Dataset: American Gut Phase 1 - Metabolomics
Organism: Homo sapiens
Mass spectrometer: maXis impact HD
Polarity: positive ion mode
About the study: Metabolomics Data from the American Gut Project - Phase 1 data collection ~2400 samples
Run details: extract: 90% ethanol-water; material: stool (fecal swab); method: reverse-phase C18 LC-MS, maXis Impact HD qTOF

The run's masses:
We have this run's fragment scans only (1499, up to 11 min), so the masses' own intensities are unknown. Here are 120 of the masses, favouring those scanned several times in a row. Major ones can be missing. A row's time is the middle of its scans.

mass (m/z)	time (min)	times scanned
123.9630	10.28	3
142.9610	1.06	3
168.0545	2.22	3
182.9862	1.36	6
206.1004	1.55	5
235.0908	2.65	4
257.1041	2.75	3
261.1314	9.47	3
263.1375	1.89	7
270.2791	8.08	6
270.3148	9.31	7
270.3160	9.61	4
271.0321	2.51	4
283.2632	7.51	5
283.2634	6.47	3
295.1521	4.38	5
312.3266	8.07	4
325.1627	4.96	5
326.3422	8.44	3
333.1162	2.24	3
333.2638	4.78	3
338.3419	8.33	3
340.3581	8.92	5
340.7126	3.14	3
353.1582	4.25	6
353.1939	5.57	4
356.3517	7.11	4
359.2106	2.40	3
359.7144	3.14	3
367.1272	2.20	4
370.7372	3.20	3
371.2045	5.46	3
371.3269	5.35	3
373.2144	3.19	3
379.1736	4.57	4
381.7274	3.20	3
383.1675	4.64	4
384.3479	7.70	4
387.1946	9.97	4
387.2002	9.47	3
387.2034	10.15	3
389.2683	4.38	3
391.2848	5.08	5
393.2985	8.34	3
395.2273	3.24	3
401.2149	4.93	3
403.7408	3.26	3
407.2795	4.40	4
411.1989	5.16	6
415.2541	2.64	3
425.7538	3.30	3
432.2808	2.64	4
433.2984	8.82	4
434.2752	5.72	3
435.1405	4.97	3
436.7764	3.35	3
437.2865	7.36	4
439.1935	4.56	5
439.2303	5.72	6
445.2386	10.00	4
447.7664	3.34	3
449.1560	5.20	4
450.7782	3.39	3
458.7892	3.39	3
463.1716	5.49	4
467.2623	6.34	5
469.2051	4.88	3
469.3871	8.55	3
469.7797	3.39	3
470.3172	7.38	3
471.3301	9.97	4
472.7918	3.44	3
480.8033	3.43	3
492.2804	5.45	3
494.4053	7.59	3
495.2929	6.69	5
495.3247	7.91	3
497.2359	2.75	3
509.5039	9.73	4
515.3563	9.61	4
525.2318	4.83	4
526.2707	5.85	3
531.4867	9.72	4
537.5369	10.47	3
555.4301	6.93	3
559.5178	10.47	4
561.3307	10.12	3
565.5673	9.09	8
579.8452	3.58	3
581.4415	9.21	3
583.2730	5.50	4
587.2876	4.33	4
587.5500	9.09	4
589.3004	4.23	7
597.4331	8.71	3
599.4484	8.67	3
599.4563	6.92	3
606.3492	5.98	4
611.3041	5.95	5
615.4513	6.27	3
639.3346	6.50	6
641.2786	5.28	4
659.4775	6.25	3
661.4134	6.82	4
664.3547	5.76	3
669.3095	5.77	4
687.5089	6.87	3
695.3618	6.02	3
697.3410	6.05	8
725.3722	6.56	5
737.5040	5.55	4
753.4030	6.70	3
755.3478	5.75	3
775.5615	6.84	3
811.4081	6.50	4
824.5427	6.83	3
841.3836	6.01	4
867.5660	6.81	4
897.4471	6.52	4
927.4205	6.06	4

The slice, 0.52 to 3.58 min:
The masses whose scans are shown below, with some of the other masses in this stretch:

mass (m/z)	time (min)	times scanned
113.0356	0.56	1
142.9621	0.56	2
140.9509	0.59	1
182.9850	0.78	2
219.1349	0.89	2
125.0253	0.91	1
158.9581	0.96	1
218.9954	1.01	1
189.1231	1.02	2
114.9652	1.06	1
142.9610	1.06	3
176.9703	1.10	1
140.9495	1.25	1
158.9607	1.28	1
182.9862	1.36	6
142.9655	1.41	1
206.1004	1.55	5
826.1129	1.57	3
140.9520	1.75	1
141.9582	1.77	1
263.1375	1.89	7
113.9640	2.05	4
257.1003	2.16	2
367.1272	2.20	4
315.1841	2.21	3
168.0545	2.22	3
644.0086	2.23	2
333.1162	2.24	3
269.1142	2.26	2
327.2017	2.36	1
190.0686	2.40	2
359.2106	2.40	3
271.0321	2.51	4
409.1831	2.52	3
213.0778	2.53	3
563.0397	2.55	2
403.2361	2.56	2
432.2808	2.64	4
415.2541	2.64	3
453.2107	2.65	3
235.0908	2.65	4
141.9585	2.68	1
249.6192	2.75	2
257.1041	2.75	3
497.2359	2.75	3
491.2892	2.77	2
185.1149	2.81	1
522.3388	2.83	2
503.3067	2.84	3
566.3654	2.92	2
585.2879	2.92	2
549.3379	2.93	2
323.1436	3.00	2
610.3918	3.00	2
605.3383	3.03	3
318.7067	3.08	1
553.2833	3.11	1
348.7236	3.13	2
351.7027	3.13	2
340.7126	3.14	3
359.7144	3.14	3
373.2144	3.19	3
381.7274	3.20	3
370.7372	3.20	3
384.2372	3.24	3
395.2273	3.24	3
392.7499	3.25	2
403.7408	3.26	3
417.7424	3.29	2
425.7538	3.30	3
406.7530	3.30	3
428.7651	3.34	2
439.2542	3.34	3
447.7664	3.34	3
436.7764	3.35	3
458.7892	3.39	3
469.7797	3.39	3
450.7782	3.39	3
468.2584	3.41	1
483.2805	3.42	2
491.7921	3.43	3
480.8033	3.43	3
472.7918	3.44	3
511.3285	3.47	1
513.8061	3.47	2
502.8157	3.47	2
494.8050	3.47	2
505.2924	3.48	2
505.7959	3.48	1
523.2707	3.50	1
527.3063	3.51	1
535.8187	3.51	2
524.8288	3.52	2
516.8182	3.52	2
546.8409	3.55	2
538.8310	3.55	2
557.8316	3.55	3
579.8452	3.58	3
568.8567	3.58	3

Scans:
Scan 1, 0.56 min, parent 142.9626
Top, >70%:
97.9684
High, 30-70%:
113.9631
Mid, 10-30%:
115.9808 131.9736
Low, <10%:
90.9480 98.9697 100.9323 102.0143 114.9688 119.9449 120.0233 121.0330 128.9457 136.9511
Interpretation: Likely inorganic or metal-containing ion.

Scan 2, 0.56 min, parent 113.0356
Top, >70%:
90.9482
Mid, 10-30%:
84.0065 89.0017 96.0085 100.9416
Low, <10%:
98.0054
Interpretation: Mass differences fit NH3 to 96.0085. Low-mass fragments fit 96.0085 C4H2NO2+.

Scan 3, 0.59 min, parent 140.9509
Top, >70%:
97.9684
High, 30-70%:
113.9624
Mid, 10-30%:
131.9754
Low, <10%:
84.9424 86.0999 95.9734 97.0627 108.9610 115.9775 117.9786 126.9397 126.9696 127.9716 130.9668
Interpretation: Likely inorganic or metal-containing ion.

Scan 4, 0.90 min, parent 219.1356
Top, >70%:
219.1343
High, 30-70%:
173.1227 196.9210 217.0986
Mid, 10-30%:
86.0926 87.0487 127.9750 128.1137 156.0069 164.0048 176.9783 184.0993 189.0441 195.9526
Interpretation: Mass differences fit H2O + NH3 to 184.0993.

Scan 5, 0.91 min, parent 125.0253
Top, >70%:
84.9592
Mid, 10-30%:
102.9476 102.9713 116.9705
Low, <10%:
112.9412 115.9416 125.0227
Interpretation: Likely inorganic or metal-containing ion.

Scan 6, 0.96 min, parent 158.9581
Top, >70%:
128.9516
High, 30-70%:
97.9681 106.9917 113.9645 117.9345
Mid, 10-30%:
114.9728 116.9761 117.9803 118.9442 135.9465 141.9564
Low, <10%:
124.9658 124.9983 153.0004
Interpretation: Likely inorganic or metal-containing ion.

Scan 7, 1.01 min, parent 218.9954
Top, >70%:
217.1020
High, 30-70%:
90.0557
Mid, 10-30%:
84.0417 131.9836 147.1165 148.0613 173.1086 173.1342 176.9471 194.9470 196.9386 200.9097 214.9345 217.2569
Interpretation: Mass differences fit C3H6 to 176.9471.

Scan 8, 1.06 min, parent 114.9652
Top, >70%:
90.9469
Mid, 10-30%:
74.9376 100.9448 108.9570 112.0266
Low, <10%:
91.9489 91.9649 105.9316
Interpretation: Likely inorganic or metal-containing ion.

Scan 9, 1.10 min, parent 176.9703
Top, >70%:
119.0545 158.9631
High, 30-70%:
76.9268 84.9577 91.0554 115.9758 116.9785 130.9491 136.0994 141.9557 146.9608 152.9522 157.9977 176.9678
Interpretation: Likely inorganic or metal-containing ion.

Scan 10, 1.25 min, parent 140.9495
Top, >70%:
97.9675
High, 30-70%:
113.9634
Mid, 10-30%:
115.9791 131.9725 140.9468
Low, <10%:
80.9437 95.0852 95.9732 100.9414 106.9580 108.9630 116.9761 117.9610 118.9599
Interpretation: Likely inorganic or metal-containing ion.

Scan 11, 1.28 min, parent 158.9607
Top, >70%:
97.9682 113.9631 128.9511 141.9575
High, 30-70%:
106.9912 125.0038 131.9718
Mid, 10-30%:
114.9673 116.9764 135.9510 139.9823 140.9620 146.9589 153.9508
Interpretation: Likely inorganic or metal-containing ion.

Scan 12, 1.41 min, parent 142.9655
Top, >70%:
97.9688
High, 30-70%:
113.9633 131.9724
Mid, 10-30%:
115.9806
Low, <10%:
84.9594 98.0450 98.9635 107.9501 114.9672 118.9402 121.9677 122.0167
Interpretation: Likely inorganic or metal-containing ion.

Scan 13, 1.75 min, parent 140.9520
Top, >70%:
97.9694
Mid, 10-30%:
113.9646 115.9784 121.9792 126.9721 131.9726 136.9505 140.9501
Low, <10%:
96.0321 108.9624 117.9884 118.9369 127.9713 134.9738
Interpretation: Likely inorganic or metal-containing ion.

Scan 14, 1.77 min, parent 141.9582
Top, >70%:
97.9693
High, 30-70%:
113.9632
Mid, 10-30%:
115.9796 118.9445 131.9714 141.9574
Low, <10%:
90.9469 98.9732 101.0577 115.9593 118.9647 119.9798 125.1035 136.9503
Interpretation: Likely inorganic or metal-containing ion.

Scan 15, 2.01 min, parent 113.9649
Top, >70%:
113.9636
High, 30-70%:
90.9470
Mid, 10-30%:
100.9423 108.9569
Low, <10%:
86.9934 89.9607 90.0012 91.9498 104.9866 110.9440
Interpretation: Likely iron adduct ion: FeC2H4NO+.

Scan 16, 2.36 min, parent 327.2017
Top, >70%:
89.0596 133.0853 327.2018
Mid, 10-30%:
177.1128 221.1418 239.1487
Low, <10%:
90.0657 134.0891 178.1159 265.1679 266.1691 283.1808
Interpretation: Best structure, with high confidence: heptaethylene glycol, OCCOCCOCCOCCOCCOCCOCCO (C14H30O8, [M+H]+). Class: Organooxygen compounds.
Structure candidates for C14H30O8 [M+H]+, most likely first: heptaethylene glycol, OCCOCCOCCOCCOCCOCCOCCO (95%); other (5%)
Peaks: 89.0596 = C4H9O2+; 133.0853 = C6H13O3+; 177.1128 = C8H17O4+; 239.1487 = C10H23O6+ (C4H8O2 lost); 327.2018 = C14H31O8+ precursor

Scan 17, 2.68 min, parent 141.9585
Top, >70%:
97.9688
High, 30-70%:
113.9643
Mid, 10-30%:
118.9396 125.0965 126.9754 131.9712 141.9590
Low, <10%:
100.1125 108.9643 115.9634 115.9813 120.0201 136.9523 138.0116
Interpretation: Likely inorganic or metal-containing ion.

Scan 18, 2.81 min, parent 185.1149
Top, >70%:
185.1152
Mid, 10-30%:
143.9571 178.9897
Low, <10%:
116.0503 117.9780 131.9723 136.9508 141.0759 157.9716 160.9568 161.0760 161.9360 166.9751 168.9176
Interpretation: Low-mass fragments fit 141.0759 C5H9N4O+.

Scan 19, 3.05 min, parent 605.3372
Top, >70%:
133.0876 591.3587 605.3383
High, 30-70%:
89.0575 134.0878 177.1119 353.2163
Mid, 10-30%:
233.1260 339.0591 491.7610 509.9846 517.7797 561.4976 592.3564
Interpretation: Best ion formula, uncertain: C26H53O15+. A better scan would help confirm this. Much of the strong signal is not assigned to this ion.

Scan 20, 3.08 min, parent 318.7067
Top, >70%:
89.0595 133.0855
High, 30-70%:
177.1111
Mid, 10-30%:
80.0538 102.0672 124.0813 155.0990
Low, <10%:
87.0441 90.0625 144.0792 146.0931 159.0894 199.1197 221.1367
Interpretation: Low-mass fragments fit 89.0595 C4H9O2+, 87.0441 C4H7O2+. Often a marker: 89.0595 (polyethylene glycol unit); isomers are possible.

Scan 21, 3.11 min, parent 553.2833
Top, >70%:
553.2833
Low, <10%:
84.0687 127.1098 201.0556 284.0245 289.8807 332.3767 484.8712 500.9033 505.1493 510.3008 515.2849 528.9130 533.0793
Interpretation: Composition C23H46NaO13+; not identified further. This ion alone may not settle the call.

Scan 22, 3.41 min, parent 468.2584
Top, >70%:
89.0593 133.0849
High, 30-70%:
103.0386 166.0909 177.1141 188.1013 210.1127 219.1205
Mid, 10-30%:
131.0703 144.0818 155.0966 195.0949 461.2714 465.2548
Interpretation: Best ion formula, uncertain: C24H38NO8+.
Peaks: 89.0593 = C4H9O2+; 103.0386 = C4H7O3+; 131.0703 = C6H11O3+; 133.0849 = C6H13O3+; 177.1141 = C11H15NO+•; 210.1127 = C11H16NO3+

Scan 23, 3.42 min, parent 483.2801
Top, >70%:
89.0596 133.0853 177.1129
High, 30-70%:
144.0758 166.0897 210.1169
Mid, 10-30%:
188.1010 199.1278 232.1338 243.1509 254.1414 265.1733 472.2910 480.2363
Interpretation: Low-mass fragments fit 144.0758 C5H10N3O2+, 89.0596 C4H9O2+. Often a marker: 89.0596 (polyethylene glycol unit); isomers are possible.

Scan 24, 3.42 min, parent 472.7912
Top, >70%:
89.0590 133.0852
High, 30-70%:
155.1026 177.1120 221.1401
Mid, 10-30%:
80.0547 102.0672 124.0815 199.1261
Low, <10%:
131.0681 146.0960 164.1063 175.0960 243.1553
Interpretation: Low-mass fragments fit 146.0960 C10H12N+, 89.0590 C4H9O2+. Often a marker: 89.0590 (polyethylene glycol unit); isomers are possible.

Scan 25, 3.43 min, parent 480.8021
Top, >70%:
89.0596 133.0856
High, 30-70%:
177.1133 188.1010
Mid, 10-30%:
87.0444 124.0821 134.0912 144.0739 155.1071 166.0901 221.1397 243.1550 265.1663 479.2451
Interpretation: Low-mass fragments fit 155.1071 C9H15O2+, 89.0596 C4H9O2+, 87.0444 C4H7O2+. Often a marker: 89.0596 (polyethylene glycol unit); isomers are possible.

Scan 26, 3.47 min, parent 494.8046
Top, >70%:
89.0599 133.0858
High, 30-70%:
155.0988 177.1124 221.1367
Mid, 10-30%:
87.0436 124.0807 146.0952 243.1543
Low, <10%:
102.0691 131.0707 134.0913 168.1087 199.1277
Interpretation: Low-mass fragments fit 131.0707 C6H11O3+, 89.0599 C4H9O2+, 87.0436 C4H7O2+. Often a marker: 89.0599 (polyethylene glycol unit); isomers are possible.

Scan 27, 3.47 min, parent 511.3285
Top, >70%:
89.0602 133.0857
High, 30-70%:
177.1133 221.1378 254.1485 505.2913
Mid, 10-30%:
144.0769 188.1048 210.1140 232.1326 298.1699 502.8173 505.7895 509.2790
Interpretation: Best ion formula, uncertain: C28H47O8+. A better scan would help confirm this.

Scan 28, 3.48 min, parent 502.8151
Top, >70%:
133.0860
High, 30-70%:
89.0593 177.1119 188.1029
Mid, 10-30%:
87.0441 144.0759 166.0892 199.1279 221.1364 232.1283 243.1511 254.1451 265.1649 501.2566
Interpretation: Low-mass fragments fit 144.0759 C5H10N3O2+, 133.0860 C6H13O3+, 89.0593 C4H9O2+, 87.0441 C4H7O2+. Often a marker: 133.0860 (polyethylene glycol unit), 89.0593 (polyethylene glycol unit); isomers are possible.

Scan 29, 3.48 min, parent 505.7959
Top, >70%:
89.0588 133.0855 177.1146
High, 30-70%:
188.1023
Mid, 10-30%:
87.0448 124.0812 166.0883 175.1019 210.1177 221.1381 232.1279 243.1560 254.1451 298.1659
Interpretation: Low-mass fragments fit 89.0588 C4H9O2+, 87.0448 C4H7O2+. Often a marker: 89.0588 (polyethylene glycol unit); isomers are possible.

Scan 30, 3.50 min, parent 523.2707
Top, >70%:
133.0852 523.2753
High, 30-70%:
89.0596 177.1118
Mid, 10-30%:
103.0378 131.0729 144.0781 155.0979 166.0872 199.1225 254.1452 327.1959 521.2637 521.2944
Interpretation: Best ion formula, uncertain: C22H44NaO12+. This ion alone may not settle the call.

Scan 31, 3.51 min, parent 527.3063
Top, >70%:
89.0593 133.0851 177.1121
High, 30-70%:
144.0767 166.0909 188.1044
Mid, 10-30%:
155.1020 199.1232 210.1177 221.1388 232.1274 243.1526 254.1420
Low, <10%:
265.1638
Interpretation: Best ion formula, uncertain: C24H47O12+. A better scan would help confirm this.
Peaks: 89.0593 = C4H9O2+; 133.0851 = C6H13O3+; 177.1121 = C8H17O4+; 221.1388 = C10H21O5+; 265.1638 = C12H25O6+

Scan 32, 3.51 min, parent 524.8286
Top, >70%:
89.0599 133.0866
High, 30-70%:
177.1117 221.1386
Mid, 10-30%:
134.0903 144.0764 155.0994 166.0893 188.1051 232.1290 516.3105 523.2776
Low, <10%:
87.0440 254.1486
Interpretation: Low-mass fragments fit 133.0866 C6H13O3+, 89.0599 C4H9O2+, 87.0440 C4H7O2+. Often a marker: 133.0866 (polyethylene glycol unit), 89.0599 (polyethylene glycol unit); isomers are possible.

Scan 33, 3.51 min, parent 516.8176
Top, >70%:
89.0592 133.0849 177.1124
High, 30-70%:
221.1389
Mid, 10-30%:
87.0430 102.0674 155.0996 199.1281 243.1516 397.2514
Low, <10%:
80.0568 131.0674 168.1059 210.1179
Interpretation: Low-mass fragments fit 89.0592 C4H9O2+, 87.0430 C4H7O2+. Often a marker: 89.0592 (polyethylene glycol unit); isomers are possible.

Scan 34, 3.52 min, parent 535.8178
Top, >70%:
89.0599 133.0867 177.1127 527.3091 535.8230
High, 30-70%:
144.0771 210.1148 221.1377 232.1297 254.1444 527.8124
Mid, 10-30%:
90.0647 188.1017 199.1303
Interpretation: Low-mass fragments fit 89.0599 C4H9O2+. Often a marker: 89.0599 (polyethylene glycol unit); isomers are possible.

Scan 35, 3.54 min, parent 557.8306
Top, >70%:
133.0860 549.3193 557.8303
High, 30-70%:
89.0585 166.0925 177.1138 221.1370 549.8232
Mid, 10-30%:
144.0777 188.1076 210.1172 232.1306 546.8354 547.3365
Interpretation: Low-mass fragments fit 133.0860 C6H13O3+, 89.0585 C4H9O2+. Often a marker: 133.0860 (polyethylene glycol unit), 89.0585 (polyethylene glycol unit); isomers are possible.

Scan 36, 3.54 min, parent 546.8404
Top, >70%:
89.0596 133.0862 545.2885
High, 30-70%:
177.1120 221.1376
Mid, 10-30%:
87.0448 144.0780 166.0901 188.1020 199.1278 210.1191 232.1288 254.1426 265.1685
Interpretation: Low-mass fragments fit 133.0862 C6H13O3+, 89.0596 C4H9O2+, 87.0448 C4H7O2+. Often a marker: 133.0862 (polyethylene glycol unit), 89.0596 (polyethylene glycol unit); isomers are possible.

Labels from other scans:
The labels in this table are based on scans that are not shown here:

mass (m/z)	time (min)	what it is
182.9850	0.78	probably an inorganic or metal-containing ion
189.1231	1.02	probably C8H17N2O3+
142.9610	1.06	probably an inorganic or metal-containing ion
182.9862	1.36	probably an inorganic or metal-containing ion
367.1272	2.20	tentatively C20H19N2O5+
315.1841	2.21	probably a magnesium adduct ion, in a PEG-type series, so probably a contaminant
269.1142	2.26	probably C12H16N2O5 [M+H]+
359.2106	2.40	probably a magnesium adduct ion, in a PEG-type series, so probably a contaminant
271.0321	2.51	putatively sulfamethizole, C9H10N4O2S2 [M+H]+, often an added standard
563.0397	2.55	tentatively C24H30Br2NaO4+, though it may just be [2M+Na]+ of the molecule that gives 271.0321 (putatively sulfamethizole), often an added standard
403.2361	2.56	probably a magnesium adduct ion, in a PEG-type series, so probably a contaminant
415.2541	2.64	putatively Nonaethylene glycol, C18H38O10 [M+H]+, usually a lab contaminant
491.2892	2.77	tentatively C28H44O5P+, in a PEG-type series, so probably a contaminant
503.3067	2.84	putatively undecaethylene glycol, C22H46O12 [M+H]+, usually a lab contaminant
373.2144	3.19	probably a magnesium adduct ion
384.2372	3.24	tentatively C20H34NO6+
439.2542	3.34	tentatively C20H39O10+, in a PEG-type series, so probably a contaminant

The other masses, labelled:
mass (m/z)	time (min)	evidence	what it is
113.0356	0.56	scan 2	no label
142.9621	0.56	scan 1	probably an inorganic or metal-containing ion
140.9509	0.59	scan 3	probably an inorganic or metal-containing ion
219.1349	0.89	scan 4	no label
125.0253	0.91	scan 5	probably an inorganic or metal-containing ion
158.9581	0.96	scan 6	probably an inorganic or metal-containing ion
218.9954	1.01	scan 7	no label
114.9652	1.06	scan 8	probably an inorganic or metal-containing ion
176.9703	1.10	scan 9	probably an inorganic or metal-containing ion
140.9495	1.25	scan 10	probably an inorganic or metal-containing ion
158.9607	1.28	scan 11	probably an inorganic or metal-containing ion
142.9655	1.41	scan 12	probably an inorganic or metal-containing ion
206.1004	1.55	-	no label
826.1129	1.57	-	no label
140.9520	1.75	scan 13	probably an inorganic or metal-containing ion
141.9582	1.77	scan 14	probably an inorganic or metal-containing ion
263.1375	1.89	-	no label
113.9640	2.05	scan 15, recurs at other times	probably an iron adduct ion (perhaps background, or a peak's tail)
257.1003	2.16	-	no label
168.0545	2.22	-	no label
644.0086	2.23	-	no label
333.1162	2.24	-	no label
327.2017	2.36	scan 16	heptaethylene glycol, C14H30O8 [M+H]+, usually a lab contaminant
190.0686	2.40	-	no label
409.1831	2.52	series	probably a PEG-type polymer or detergent, one of a series 44.026 Da apart in neutral mass
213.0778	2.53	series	probably a PEG-type polymer or detergent, one of a series 44.026 Da apart in neutral mass
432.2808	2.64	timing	probably [M+NH4]+ of the molecule that gives 415.2541 (putatively Nonaethylene glycol), usually a lab contaminant
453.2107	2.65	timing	probably [M+K]+ of the molecule that gives 415.2541 (putatively Nonaethylene glycol), usually a lab contaminant
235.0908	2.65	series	probably a PEG-type polymer or detergent, one of a series 44.026 Da apart in neutral mass
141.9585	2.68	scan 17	probably an inorganic or metal-containing ion
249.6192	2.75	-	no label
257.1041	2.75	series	probably a PEG-type polymer or detergent, one of a series 44.026 Da apart in neutral mass
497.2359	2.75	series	probably a PEG-type polymer or detergent, one of a series 44.026 Da apart in neutral mass
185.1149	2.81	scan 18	no label
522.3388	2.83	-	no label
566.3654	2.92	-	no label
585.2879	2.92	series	probably a PEG-type polymer or detergent, one of a series 44.026 Da apart in neutral mass
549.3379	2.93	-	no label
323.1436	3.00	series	probably a PEG-type polymer or detergent, one of a series 44.026 Da apart in neutral mass
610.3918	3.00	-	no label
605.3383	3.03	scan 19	tentatively C26H53O15+ (the spectrum may be mixed)
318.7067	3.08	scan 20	no label
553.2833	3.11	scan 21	probably C23H46NaO13+
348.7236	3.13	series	probably a PEG-type polymer or detergent, one of a series 44.026 Da apart in neutral mass
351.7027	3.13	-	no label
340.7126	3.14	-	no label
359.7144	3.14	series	probably a PEG-type polymer or detergent, one of a series 44.026 Da apart in neutral mass
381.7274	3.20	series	probably a PEG-type polymer or detergent, one of a series 44.026 Da apart in neutral mass
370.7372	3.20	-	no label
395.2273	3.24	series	probably a PEG-type polymer or detergent, one of a series 44.026 Da apart in neutral mass
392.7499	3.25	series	probably a PEG-type polymer or detergent, one of a series 44.026 Da apart in neutral mass
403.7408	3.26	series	probably a PEG-type polymer or detergent, one of a series 44.026 Da apart in neutral mass
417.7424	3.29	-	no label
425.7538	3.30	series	probably a PEG-type polymer or detergent, one of a series 44.026 Da apart in neutral mass
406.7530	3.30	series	probably a PEG-type polymer or detergent, one of a series 44.026 Da apart in neutral mass
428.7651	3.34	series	probably a PEG-type polymer or detergent, one of a series 44.026 Da apart in neutral mass
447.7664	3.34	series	probably a PEG-type polymer or detergent, one of a series 44.026 Da apart in neutral mass
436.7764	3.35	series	probably a PEG-type polymer or detergent, one of a series 44.026 Da apart in neutral mass
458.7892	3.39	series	probably a PEG-type polymer or detergent, one of a series 44.026 Da apart in neutral mass
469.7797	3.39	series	probably a PEG-type polymer or detergent, one of a series 44.026 Da apart in neutral mass
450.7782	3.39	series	probably a PEG-type polymer or detergent, one of a series 44.026 Da apart in neutral mass
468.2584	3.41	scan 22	tentatively C24H38NO8+
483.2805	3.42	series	probably a PEG-type polymer or detergent, one of a series 44.026 Da apart in neutral mass
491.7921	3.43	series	probably a PEG-type polymer or detergent, one of a series 44.026 Da apart in neutral mass
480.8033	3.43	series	probably a PEG-type polymer or detergent, one of a series 44.026 Da apart in neutral mass
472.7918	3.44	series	probably a PEG-type polymer or detergent, one of a series 44.026 Da apart in neutral mass
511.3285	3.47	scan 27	tentatively C28H47O8+
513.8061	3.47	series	probably a PEG-type polymer or detergent, one of a series 44.026 Da apart in neutral mass
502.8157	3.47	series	probably a PEG-type polymer or detergent, one of a series 44.026 Da apart in neutral mass
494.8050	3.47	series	probably a PEG-type polymer or detergent, one of a series 44.026 Da apart in neutral mass
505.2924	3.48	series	probably a PEG-type polymer or detergent, one of a series 44.026 Da apart in neutral mass
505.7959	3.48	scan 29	no label
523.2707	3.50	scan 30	tentatively C22H44NaO12+
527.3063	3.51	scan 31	tentatively C24H47O12+, in a PEG-type series, so probably a contaminant
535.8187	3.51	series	probably a PEG-type polymer or detergent, one of a series 44.026 Da apart in neutral mass
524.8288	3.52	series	probably a PEG-type polymer or detergent, one of a series 44.026 Da apart in neutral mass
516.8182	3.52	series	probably a PEG-type polymer or detergent, one of a series 44.026 Da apart in neutral mass
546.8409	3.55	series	probably a PEG-type polymer or detergent, one of a series 44.026 Da apart in neutral mass
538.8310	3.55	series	probably a PEG-type polymer or detergent, one of a series 44.026 Da apart in neutral mass
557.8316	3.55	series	probably a PEG-type polymer or detergent, one of a series 44.026 Da apart in neutral mass
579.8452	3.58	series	probably a PEG-type polymer or detergent, one of a series 44.026 Da apart in neutral mass
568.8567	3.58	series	probably a PEG-type polymer or detergent, one of a series 44.026 Da apart in neutral mass

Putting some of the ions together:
- At 2.64 min, 3 masses probably come from one molecule, putatively Nonaethylene glycol (C18H38O10), usually a lab contaminant: 415.2541 [M+H]+, 432.2808 [M+NH4]+ and 453.2107 [M+K]+.